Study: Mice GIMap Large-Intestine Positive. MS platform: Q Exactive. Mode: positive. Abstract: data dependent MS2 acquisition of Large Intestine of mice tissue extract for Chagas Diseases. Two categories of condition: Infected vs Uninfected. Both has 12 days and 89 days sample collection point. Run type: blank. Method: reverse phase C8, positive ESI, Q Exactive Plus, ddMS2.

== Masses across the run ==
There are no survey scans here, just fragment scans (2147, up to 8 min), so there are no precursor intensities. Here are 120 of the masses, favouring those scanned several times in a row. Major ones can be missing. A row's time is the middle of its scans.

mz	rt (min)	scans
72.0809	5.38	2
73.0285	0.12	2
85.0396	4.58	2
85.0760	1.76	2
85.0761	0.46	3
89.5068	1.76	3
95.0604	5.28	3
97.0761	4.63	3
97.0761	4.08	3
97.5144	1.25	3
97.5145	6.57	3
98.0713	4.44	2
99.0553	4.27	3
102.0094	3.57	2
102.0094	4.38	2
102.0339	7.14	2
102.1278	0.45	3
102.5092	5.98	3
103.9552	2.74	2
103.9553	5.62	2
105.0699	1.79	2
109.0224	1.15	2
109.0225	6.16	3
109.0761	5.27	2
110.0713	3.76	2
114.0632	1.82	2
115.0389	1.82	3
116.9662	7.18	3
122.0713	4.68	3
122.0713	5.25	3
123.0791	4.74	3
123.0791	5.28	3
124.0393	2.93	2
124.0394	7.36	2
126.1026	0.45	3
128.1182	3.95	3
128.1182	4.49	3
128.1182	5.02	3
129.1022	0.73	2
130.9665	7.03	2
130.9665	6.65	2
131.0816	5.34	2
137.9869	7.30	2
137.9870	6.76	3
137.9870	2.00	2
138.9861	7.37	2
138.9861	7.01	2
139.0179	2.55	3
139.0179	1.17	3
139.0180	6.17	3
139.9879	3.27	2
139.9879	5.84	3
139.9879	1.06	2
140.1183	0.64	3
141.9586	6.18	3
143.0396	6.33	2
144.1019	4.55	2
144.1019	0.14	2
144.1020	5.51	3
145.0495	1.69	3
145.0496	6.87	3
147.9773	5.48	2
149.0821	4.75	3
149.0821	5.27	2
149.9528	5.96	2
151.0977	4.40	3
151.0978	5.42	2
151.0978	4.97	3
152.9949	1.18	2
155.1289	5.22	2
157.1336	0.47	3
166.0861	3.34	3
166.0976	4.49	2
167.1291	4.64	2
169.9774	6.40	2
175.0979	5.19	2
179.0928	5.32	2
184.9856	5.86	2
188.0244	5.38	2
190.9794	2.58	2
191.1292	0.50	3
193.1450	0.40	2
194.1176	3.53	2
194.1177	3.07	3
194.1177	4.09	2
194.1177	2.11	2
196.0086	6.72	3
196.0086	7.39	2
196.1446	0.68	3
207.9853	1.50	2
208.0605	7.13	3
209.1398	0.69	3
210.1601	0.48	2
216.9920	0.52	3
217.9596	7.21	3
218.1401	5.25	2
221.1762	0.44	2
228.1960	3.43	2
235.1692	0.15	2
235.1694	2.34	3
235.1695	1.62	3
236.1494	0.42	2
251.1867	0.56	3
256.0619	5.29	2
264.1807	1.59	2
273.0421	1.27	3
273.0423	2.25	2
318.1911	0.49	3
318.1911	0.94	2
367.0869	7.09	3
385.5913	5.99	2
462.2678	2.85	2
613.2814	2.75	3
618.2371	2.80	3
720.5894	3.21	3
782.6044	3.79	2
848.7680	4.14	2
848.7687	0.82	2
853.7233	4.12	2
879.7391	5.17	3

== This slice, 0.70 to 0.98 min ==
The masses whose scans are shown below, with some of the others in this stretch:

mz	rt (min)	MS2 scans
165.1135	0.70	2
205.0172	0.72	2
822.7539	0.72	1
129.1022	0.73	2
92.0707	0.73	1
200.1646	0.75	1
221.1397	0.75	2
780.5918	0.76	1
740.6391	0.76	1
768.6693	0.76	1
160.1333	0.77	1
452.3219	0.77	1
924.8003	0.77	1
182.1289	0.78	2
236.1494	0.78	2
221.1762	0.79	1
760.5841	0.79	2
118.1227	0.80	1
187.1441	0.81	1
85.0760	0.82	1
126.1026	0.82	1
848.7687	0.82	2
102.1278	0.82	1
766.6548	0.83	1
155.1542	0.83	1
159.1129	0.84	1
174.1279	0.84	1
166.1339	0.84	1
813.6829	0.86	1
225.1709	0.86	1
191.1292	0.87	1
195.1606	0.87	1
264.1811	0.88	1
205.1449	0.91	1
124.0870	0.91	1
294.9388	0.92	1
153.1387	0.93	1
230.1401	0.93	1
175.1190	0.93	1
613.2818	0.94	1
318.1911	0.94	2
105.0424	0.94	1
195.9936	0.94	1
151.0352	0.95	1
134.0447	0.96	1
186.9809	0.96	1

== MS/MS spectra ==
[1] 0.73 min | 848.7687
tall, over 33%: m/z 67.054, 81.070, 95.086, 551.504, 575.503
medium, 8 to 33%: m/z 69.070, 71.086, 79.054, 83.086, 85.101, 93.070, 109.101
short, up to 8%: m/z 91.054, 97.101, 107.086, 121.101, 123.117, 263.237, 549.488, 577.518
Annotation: Lipid: TG 50:2 (C53H98O6, [M+NH4]+).
Assigned peaks:
67.054 = C5H7+
69.070 = C5H9+
71.086 = C5H11+
79.054 = C6H7+
81.070 = C6H9+
83.086 = C6H11+
85.101 = C6H13+
91.054 = C7H7+
93.070 = C7H9+
95.086 = C7H11+
97.101 = C7H13+
107.086 = C8H11+
109.101 = C8H13+
121.101 = C9H13+
123.117 = C9H15+
263.237 = C18H31O+
549.488 = C35H65O4+
551.504 = C35H67O4+
575.503 = C37H67O4+
577.518 = C37H69O4+

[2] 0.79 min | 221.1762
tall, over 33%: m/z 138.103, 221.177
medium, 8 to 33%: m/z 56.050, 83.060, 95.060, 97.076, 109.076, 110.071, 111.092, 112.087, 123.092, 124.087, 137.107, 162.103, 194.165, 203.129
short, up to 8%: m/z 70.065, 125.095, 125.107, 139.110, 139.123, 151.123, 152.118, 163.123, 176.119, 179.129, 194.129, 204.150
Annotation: Best ion formula, uncertain: C12H21N4+. Confidence 0.50.
Assigned peaks:
56.050 = C3H6N+ (C9H15N3 lost)
70.065 = C4H8N+ (C8H13N3 lost)
83.060 = C4H7N2+ (C8H14N2 lost)
95.060 = C5H7N2+ (C7H14N2 lost)
97.076 = C5H9N2+ (C7H12N2 lost)
109.076 = C6H9N2+ (C6H12N2 lost)
110.071 = C5H8N3+ (C7H13N lost)
111.092 = C6H11N2+ (C6H10N2 lost)
112.087 = C5H10N3+ (C7H11N lost)
123.092 = C7H11N2+ (C5H10N2 lost)
124.087 = C6H10N3+ (C6H11N lost)
125.107 = C7H13N2+ (C5H8N2 lost)
137.107 = C8H13N2+ (C4H8N2 lost)
138.103 = C7H12N3+ (C5H9N lost)
139.123 = C8H15N2+ (C4H6N2 lost)
151.123 = C9H15N2+ (C3H6N2 lost)
152.118 = C8H14N3+ (C4H7N lost)
162.103 = C9H12N3+ (C3H9N lost)
163.123 = C10H15N2+ (C2H6N2 lost)
176.119 = C10H14N3+ (C2H7N lost)
179.129 = C9H15N4+ (C3H6 lost)
194.165 = C11H20N3+ (HCN lost)
204.150 = C12H18N3+ (NH3 lost)
221.177 = precursor

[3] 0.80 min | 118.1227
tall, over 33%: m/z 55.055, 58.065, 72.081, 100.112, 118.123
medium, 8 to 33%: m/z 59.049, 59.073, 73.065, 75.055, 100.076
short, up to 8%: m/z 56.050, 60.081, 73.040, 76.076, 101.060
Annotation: [M+H]+ of C6H15NO, probably N,N-Diethylethanolamine, CCN(CC)CCO. Confidence 0.78.
Possible structures for C6H15NO [M+H]+ (probability):
N,N-Diethylethanolamine, CCN(CC)CCO (0.78)
not listed (0.22)
Assigned peaks:
55.055 = C4H7+
56.050 = C3H6N+
58.065 = C3H8N+ (C3H8O lost)
59.049 = C3H7O+ (C3H9N lost)
60.081 = C3H10N+ (C3H6O lost)
72.081 = C4H10N+ (C2H6O lost)
73.065 = C4H9O+ (C2H7N lost)
76.076 = C3H10NO+ (C3H6 lost)
100.112 = C6H14N+ (H2O lost)
118.123 = precursor

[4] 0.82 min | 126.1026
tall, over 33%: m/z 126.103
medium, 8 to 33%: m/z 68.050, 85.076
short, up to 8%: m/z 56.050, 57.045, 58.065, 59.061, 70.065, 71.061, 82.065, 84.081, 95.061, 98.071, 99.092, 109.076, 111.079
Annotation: Ion formula C6H12N3+; adduct and structure open. Confidence 1.00.
Assigned peaks:
56.050 = C3H6N+ (C3H6N2 lost)
57.045 = C2H5N2+ (C4H7N lost)
58.065 = C3H8N+ (C3H4N2 lost)
59.061 = C2H7N2+ (C4H5N lost)
68.050 = C4H6N+ (C2H6N2 lost)
70.065 = C4H8N+ (C2H4N2 lost)
71.061 = C3H7N2+ (C3H5N lost)
82.065 = C5H8N+ (CH4N2 lost)
84.081 = C5H10N+ (CH2N2 lost)
85.076 = C4H9N2+ (C2H3N lost)
95.061 = C5H7N2+ (CH5N lost)
98.071 = C4H8N3+ (C2H4 lost)
99.092 = C5H11N2+ (HCN lost)
109.076 = C6H9N2+ (NH3 lost)
126.103 = precursor

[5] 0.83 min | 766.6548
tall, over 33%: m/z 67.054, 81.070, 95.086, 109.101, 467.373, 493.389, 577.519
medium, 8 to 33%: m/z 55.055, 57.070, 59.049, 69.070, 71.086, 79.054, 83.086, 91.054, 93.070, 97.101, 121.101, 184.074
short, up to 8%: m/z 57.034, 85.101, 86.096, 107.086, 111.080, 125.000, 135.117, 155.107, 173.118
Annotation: Best ion formula, uncertain: C46H88NO7+.
Assigned peaks:
55.055 = C4H7+
57.034 = C3H5O+
57.070 = C4H9+
59.049 = C3H7O+
67.054 = C5H7+
69.070 = C5H9+
71.086 = C5H11+
79.054 = C6H7+
81.070 = C6H9+
83.086 = C6H11+
85.101 = C6H13+
91.054 = C7H7+
93.070 = C7H9+
95.086 = C7H11+
97.101 = C7H13+
107.086 = C8H11+
109.101 = C8H13+
111.080 = C7H11O+
121.101 = C9H13+
135.117 = C10H15+
155.107 = C9H15O2+
173.118 = C9H17O3+
467.373 = C28H51O5+
493.389 = C30H53O5+
577.519 = C37H69O4+ (C9H19NO3 lost)

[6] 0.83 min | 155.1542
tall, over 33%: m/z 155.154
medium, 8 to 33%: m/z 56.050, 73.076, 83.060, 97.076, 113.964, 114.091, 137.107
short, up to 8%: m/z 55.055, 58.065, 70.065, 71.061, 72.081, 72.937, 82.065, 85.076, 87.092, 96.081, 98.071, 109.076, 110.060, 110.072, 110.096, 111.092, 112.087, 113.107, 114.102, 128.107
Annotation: Ion formula C9H19N2+; adduct and structure open. Confidence 0.94.
Possible structures for C9H18N2 [M+H]+ (probability):
5-butyl-2-ethyl-4,5-dihydro-1H-imidazole, CCCCC1CN=C(CC)N1 (0.04)
2,5-dipropyl-4,5-dihydro-1H-imidazole, CCCC1=NCC(CCC)N1 (0.04)
2,5-dimethyl-1-prop-2-enylpiperazine, C=CCN1CC(C)NCC1C (0.04)
not listed (0.88)
Assigned peaks:
55.055 = C4H7+ (C5H12N2 lost)
56.050 = C3H6N+ (C6H13N lost)
58.065 = C3H8N+ (C6H11N lost)
70.065 = C4H8N+ (C5H11N lost)
71.061 = C3H7N2+ (C6H12 lost)
72.081 = C4H10N+ (C5H9N lost)
73.076 = C3H9N2+ (C6H10 lost)
82.065 = C5H8N+ (C4H11N lost)
83.060 = C4H7N2+ (C5H12 lost)
85.076 = C4H9N2+ (C5H10 lost)
87.092 = C4H11N2+ (C5H8 lost)
96.081 = C6H10N+ (C3H9N lost)
97.076 = C5H9N2+ (C4H10 lost)
110.096 = C7H12N+ (C2H7N lost)
111.092 = C6H11N2+ (C3H8 lost)
113.107 = C6H13N2+ (C3H6 lost)
155.154 = precursor

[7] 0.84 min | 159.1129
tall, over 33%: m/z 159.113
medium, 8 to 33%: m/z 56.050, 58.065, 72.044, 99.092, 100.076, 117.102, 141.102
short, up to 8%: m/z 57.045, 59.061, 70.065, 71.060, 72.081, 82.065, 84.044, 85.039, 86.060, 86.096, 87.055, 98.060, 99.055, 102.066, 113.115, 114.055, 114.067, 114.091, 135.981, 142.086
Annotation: C7H15N2O2+; most likely C7H14N2O2 as [M+H]+. No structure assigned. Confidence 0.83.
Possible structures for C7H14N2O2 [M+H]+ (probability):
CC(=O)C(=O)NCCCCN (in silico) (0.20)
not listed (0.80)
Assigned peaks:
56.050 = C3H6N+ (C4H9NO2 lost)
57.045 = C2H5N2+ (C5H10O2 lost)
58.065 = C3H8N+ (C4H7NO2 lost)
59.061 = C2H7N2+ (C5H8O2 lost)
70.065 = C4H8N+ (C3H7NO2 lost)
71.060 = C3H7N2+ (C4H8O2 lost)
72.044 = C3H6NO+ (C4H9NO lost)
72.081 = C4H10N+ (C3H5NO2 lost)
82.065 = C5H8N+ (C2H7NO2 lost)
84.044 = C4H6NO+ (C3H9NO lost)
85.039 = C3H5N2O+ (C4H10O lost)
86.060 = C4H8NO+ (C3H7NO lost)
86.096 = C5H12N+ (C2H3NO2 lost)
87.055 = C3H7N2O+ (C4H8O lost)
98.060 = C5H8NO+ (C2H7NO lost)
99.055 = C4H7N2O+ (C3H8O lost)
99.092 = C5H11N2+ (C2H4O2 lost)
100.076 = C5H10NO+ (C2H5NO lost)
114.055 = C5H8NO2+ (C2H7N lost)
114.091 = C6H12NO+ (CH3NO lost)
117.102 = C5H13N2O+ (C2H2O lost)
141.102 = C7H13N2O+ (H2O lost)
142.086 = C7H12NO2+ (NH3 lost)
159.113 = precursor

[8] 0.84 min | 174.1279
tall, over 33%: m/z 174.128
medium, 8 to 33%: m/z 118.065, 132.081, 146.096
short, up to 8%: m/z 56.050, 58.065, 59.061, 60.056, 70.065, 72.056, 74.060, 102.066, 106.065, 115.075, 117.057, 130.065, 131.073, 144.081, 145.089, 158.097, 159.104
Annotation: [M+H]+ of C12H15N, probably 2,2,4-Trimethyl-1,2-dihydroquinoline, CC1=CC(C)(C)Nc2ccccc21. Confidence 0.80.
Possible structures for C12H15N [M+H]+ (probability):
2,2,4-Trimethyl-1,2-dihydroquinoline, CC1=CC(C)(C)Nc2ccccc21 (0.80)
not listed (0.20)
Assigned peaks:
56.050 = C3H6N+ (C9H10 lost)
58.065 = C3H8N+ (C9H8 lost)
70.065 = C4H8N+ (C8H8 lost)
106.065 = C7H8N+ (C5H8 lost)
118.065 = C8H8N+ (C4H8 lost)
130.065 = C9H8N+ (C3H8 lost)
132.081 = C9H10N+ (C3H6 lost)
144.081 = C10H10N+ (C2H6 lost)
145.089 = C10H11N+•
146.096 = C10H12N+ (C2H4 lost)
158.097 = C11H12N+ (CH4 lost)
159.104 = C11H13N+•
174.128 = precursor

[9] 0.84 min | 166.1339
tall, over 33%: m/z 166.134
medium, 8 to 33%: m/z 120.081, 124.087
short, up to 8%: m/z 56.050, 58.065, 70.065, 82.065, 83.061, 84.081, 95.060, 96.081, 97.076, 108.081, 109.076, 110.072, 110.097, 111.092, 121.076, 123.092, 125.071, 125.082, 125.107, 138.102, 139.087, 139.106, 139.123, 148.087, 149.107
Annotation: Ion formula C9H16N3+; adduct and structure open. Confidence 1.00.
Assigned peaks:
56.050 = C3H6N+ (C6H10N2 lost)
58.065 = C3H8N+ (C6H8N2 lost)
70.065 = C4H8N+ (C5H8N2 lost)
82.065 = C5H8N+ (C4H8N2 lost)
83.061 = C4H7N2+ (C5H9N lost)
84.081 = C5H10N+ (C4H6N2 lost)
95.060 = C5H7N2+ (C4H9N lost)
96.081 = C6H10N+ (C3H6N2 lost)
97.076 = C5H9N2+ (C4H7N lost)
108.081 = C7H10N+ (C2H6N2 lost)
109.076 = C6H9N2+ (C3H7N lost)
110.072 = C5H8N3+ (C4H8 lost)
110.097 = C7H12N+ (C2H4N2 lost)
111.092 = C6H11N2+ (C3H5N lost)
120.081 = C8H10N+ (CH6N2 lost)
121.076 = C7H9N2+ (C2H7N lost)
123.092 = C7H11N2+ (C2H5N lost)
124.087 = C6H10N3+ (C3H6 lost)
125.107 = C7H13N2+ (C2H3N lost)
138.102 = C7H12N3+ (C2H4 lost)
139.123 = C8H15N2+ (HCN lost)
149.107 = C9H13N2+ (NH3 lost)
166.134 = precursor

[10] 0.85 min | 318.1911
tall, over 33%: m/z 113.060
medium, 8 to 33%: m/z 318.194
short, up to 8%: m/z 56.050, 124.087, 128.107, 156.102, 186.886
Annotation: Best ion formula, uncertain: C15H28NO6+. Confidence 0.74.
Assigned peaks:
56.050 = C3H6N+
113.060 = C6H9O2+
128.107 = C7H14NO+ (C8H14O5 lost)
156.102 = C8H14NO2+ (C7H14O4 lost)
318.194 = precursor

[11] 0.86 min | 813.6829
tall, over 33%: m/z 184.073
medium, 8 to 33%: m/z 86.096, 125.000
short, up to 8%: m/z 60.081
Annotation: Level 3: SM 42:2;O2 | C47H93N2O6P | [M+H]+.
Assigned peaks:
60.081 = C3H10N+
86.096 = C5H12N+
125.000 = C2H6O4P+
184.073 = C5H15NO4P+

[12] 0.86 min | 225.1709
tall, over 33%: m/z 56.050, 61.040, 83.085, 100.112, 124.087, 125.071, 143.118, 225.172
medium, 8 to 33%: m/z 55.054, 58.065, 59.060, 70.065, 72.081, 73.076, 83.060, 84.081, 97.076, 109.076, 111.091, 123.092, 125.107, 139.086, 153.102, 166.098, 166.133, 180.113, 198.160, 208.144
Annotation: Ion C11H21N4O+; neutral C11H20N4O, RDBE 4; structure open.
Assigned peaks:
55.054 = C4H7+ (C7H14N4O lost)
56.050 = C3H6N+ (C8H15N3O lost)
58.065 = C3H8N+ (C8H13N3O lost)
59.060 = C2H7N2+ (C9H14N2O lost)
70.065 = C4H8N+ (C7H13N3O lost)
72.081 = C4H10N+ (C7H11N3O lost)
73.076 = C3H9N2+ (C8H12N2O lost)
83.060 = C4H7N2+ (C7H14N2O lost)
83.085 = C6H11+ (C5H10N4O lost)
84.081 = C5H10N+ (C6H11N3O lost)
97.076 = C5H9N2+ (C6H12N2O lost)
100.112 = C6H14N+ (C5H7N3O lost)
109.076 = C6H9N2+ (C5H12N2O lost)
111.091 = C6H11N2+ (C5H10N2O lost)
123.092 = C7H11N2+ (C4H10N2O lost)
124.087 = C6H10N3+ (C5H11NO lost)
125.071 = C6H9N2O+ (C5H12N2 lost)
125.107 = C7H13N2+ (C4H8N2O lost)
139.086 = C7H11N2O+ (C4H10N2 lost)
143.118 = C7H15N2O+ (C4H6N2 lost)
153.102 = C8H13N2O+ (C3H8N2 lost)
166.098 = C8H12N3O+ (C3H9N lost)
166.133 = C9H16N3+ (C2H5NO lost)
180.113 = C9H14N3O+ (C2H7N lost)
198.160 = C10H20N3O+ (HCN lost)
208.144 = C11H18N3O+ (NH3 lost)
225.172 = precursor

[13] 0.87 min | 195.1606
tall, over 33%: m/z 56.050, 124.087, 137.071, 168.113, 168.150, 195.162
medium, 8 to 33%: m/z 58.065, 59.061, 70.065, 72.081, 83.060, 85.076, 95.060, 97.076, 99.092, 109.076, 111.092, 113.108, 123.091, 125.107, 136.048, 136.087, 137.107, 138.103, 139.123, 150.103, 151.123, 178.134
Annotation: Best ion formula, uncertain: C10H19N4+. Confidence 0.76.
Assigned peaks:
56.050 = C3H6N+ (C7H13N3 lost)
58.065 = C3H8N+ (C7H11N3 lost)
59.061 = C2H7N2+ (C8H12N2 lost)
70.065 = C4H8N+ (C6H11N3 lost)
72.081 = C4H10N+ (C6H9N3 lost)
83.060 = C4H7N2+ (C6H12N2 lost)
85.076 = C4H9N2+ (C6H10N2 lost)
95.060 = C5H7N2+ (C5H12N2 lost)
97.076 = C5H9N2+ (C5H10N2 lost)
99.092 = C5H11N2+ (C5H8N2 lost)
109.076 = C6H9N2+ (C4H10N2 lost)
111.092 = C6H11N2+ (C4H8N2 lost)
113.108 = C6H13N2+ (C4H6N2 lost)
123.091 = C7H11N2+ (C3H8N2 lost)
124.087 = C6H10N3+ (C4H9N lost)
125.107 = C7H13N2+ (C3H6N2 lost)
136.087 = C7H10N3+ (C3H9N lost)
137.107 = C8H13N2+ (C2H6N2 lost)
138.103 = C7H12N3+ (C3H7N lost)
139.123 = C8H15N2+ (C2H4N2 lost)
150.103 = C8H12N3+ (C2H7N lost)
151.123 = C9H15N2+ (CH4N2 lost)
168.150 = C9H18N3+ (HCN lost)
178.134 = C10H16N3+ (NH3 lost)
195.162 = precursor

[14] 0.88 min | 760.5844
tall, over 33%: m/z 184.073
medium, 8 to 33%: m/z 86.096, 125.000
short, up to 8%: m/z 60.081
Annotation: Level 3: PC 34:1 | C42H82NO8P | [M+H]+.
Assigned peaks:
60.081 = C3H10N+
86.096 = C5H12N+
125.000 = C2H6O4P+
184.073 = C5H15NO4P+

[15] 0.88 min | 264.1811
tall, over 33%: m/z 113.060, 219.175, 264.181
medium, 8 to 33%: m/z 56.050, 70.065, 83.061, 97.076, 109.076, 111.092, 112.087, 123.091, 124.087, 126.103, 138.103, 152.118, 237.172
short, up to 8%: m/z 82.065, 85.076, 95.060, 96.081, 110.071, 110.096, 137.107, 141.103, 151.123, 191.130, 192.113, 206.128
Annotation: By mass alone: 152.118 C8H14N3+, 151.123 C9H15N2+, 138.103 C7H12N3+, 137.107 C8H13N2+, 126.103 C6H12N3+, 124.087 C6H10N3+, 123.091 C7H11N2+, 112.087 C5H10N3+, 111.092 C6H11N2+, 110.071 C5H8N3+, 109.076 C6H9N2+, 97.076 C5H9N2+, 95.060 C5H7N2+, 85.076 C4H9N2+, 83.061 C4H7N2+, 70.065 C4H8N+, 56.050 C3H6N+. Possible markers: 70.065 (proline immonium). No formula scored well. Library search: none.

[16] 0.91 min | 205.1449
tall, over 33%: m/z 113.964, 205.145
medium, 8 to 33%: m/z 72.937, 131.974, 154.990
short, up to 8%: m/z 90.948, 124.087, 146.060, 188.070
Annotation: Reads as inorganic or metal-containing ion. Confidence 0.80.

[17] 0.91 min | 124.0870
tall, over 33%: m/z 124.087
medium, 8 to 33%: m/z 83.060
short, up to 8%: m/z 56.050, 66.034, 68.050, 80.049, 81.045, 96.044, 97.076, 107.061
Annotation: Ion formula C6H10N3+; adduct and structure open. Confidence 1.00.
Assigned peaks:
56.050 = C3H6N+ (C3H4N2 lost)
66.034 = C4H4N+ (C2H6N2 lost)
68.050 = C4H6N+ (C2H4N2 lost)
80.049 = C5H6N+ (CH4N2 lost)
81.045 = C4H5N2+ (C2H5N lost)
83.060 = C4H7N2+ (C2H3N lost)
97.076 = C5H9N2+ (HCN lost)
107.061 = C6H7N2+ (NH3 lost)
124.087 = precursor

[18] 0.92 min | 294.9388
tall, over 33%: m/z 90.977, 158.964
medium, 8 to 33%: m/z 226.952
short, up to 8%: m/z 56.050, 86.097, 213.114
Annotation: Reads as salt cluster ion. Confidence 0.80.

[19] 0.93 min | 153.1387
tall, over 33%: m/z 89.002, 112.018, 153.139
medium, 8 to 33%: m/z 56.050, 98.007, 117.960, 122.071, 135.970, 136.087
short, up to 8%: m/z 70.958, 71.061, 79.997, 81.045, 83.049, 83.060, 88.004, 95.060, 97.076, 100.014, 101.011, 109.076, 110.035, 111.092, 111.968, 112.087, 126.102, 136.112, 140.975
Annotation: Best ion formula, uncertain: C9H17N2+.

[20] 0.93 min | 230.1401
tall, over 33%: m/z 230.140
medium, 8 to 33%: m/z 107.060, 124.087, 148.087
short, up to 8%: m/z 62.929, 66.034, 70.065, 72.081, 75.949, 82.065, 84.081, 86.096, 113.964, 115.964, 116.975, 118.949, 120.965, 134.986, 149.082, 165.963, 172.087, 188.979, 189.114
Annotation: Ion formula C12H16N5+; adduct and structure open. Confidence 0.91. Class: Diazines.
Assigned peaks:
66.034 = C4H4N+ (C8H12N4 lost)
70.065 = C4H8N+ (C8H8N4 lost)
72.081 = C4H10N+ (C8H6N4 lost)
82.065 = C5H8N+ (C7H8N4 lost)
84.081 = C5H10N+ (C7H6N4 lost)
86.096 = C5H12N+ (C7H4N4 lost)
107.060 = C6H7N2+ (C6H9N3 lost)
124.087 = C6H10N3+ (C6H6N2 lost)
148.087 = C8H10N3+ (C4H6N2 lost)
149.082 = C7H9N4+ (C5H7N lost)
172.087 = C10H10N3+ (C2H6N2 lost)
189.114 = C10H13N4+ (C2H3N lost)
230.140 = precursor

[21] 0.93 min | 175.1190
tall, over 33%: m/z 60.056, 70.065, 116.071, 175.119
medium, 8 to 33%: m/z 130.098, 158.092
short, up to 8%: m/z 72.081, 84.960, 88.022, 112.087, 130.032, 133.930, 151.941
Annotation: Neutral formula C6H14N4O2 ([M+H]+); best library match Arginine, SMILES N=C(N)NCCCC(N)C(=O)O.
Assigned peaks:
70.065 = C4H8N+ (C2H7N3O2 lost)
72.081 = C4H10N+ (C2H5N3O2 lost)
112.087 = C5H10N3+ (CH5NO2 lost)
116.071 = C5H10NO2+ (*CCCC(N)C(=O)O)
130.098 = C5H12N3O+ (CH3NO lost)
158.092 = C6H12N3O2+ (NH3 lost)
175.119 = precursor

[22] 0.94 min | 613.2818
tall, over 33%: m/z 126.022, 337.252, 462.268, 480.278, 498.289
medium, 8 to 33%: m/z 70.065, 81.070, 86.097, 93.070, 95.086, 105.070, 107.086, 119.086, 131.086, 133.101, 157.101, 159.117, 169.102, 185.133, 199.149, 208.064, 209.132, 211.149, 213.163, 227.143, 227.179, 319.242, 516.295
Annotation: Ion formula C26H49N2O10S2+; adduct and structure open. Confidence 0.97. Class: Steroids and steroid derivatives.
Assigned peaks:
70.065 = C4H8N+
81.070 = C6H9+
86.097 = C5H12N+
93.070 = C7H9+
95.086 = C7H11+
105.070 = C8H9+
107.086 = C8H11+
119.086 = C9H11+
126.022 = C2H8NO3S+
131.086 = C10H11+
133.101 = C10H13+
157.101 = C12H13+
159.117 = C12H15+
169.102 = C13H13+
185.133 = C14H17+
199.149 = C15H19+
208.064 = C7H14NO4S+
211.149 = C16H19+
213.163 = C16H21+
227.143 = C16H19O+
227.179 = C17H23+

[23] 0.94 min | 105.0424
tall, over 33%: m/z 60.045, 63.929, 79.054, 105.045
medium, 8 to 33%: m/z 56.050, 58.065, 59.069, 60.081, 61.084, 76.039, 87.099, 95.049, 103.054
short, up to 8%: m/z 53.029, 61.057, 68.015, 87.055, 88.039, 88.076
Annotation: Ion formula C4H6N2Na+; adduct and structure open. This ion alone may not settle the call. Much of the strong signal is not assigned to this ion.

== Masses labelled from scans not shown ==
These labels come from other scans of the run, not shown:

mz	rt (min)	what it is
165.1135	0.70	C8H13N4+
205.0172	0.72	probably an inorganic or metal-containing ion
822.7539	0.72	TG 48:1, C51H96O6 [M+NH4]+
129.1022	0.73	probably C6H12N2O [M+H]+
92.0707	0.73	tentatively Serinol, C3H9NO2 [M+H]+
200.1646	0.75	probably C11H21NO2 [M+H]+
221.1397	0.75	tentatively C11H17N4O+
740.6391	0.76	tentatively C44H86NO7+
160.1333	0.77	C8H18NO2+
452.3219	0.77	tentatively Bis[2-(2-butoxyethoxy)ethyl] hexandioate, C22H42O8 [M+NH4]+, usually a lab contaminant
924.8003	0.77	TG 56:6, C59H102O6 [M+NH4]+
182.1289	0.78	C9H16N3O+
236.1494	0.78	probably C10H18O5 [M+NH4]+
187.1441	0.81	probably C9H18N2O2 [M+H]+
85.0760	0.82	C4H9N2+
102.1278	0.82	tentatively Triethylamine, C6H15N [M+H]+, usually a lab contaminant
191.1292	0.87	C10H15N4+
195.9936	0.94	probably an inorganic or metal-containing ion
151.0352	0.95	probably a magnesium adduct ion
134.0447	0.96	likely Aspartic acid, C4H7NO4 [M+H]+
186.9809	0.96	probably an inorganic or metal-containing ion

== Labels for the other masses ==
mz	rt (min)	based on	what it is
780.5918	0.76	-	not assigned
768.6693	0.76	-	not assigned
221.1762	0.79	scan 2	tentatively C12H21N4+
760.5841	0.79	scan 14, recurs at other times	PC 34:1, C42H82NO8P [M+H]+ (perhaps background, or a peak's tail)
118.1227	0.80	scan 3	likely N,N-Diethylethanolamine, C6H15NO [M+H]+, usually a lab contaminant
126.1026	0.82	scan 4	C6H12N3+
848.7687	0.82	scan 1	TG 50:2, C53H98O6 [M+NH4]+
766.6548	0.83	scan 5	tentatively C46H88NO7+
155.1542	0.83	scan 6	C9H19N2+
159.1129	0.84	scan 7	probably C7H14N2O2 [M+H]+
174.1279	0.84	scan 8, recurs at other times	likely 2,2,4-Trimethyl-1,2-dihydroquinoline, C12H15N [M+H]+, usually a lab contaminant (perhaps background, or a peak's tail)
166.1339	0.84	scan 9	C9H16N3+
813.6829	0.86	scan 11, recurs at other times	SM 42:2;O2, C47H93N2O6P [M+H]+ (perhaps background, or a peak's tail)
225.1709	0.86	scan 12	C11H21N4O+
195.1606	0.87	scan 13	tentatively C10H19N4+
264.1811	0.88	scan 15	not assigned
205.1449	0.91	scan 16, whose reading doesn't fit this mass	not assigned
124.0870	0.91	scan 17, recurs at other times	C6H10N3+ (perhaps background, or a peak's tail)
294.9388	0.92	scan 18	probably a salt cluster ion
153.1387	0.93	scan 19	tentatively C9H17N2+
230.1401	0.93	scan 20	C12H16N5+
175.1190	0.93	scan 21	putatively Arginine, C6H14N4O2 [M+H]+
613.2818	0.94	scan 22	C26H49N2O10S2+
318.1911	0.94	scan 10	tentatively C15H28NO6+
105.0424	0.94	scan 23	probably C4H6N2Na+ (the spectrum may be mixed)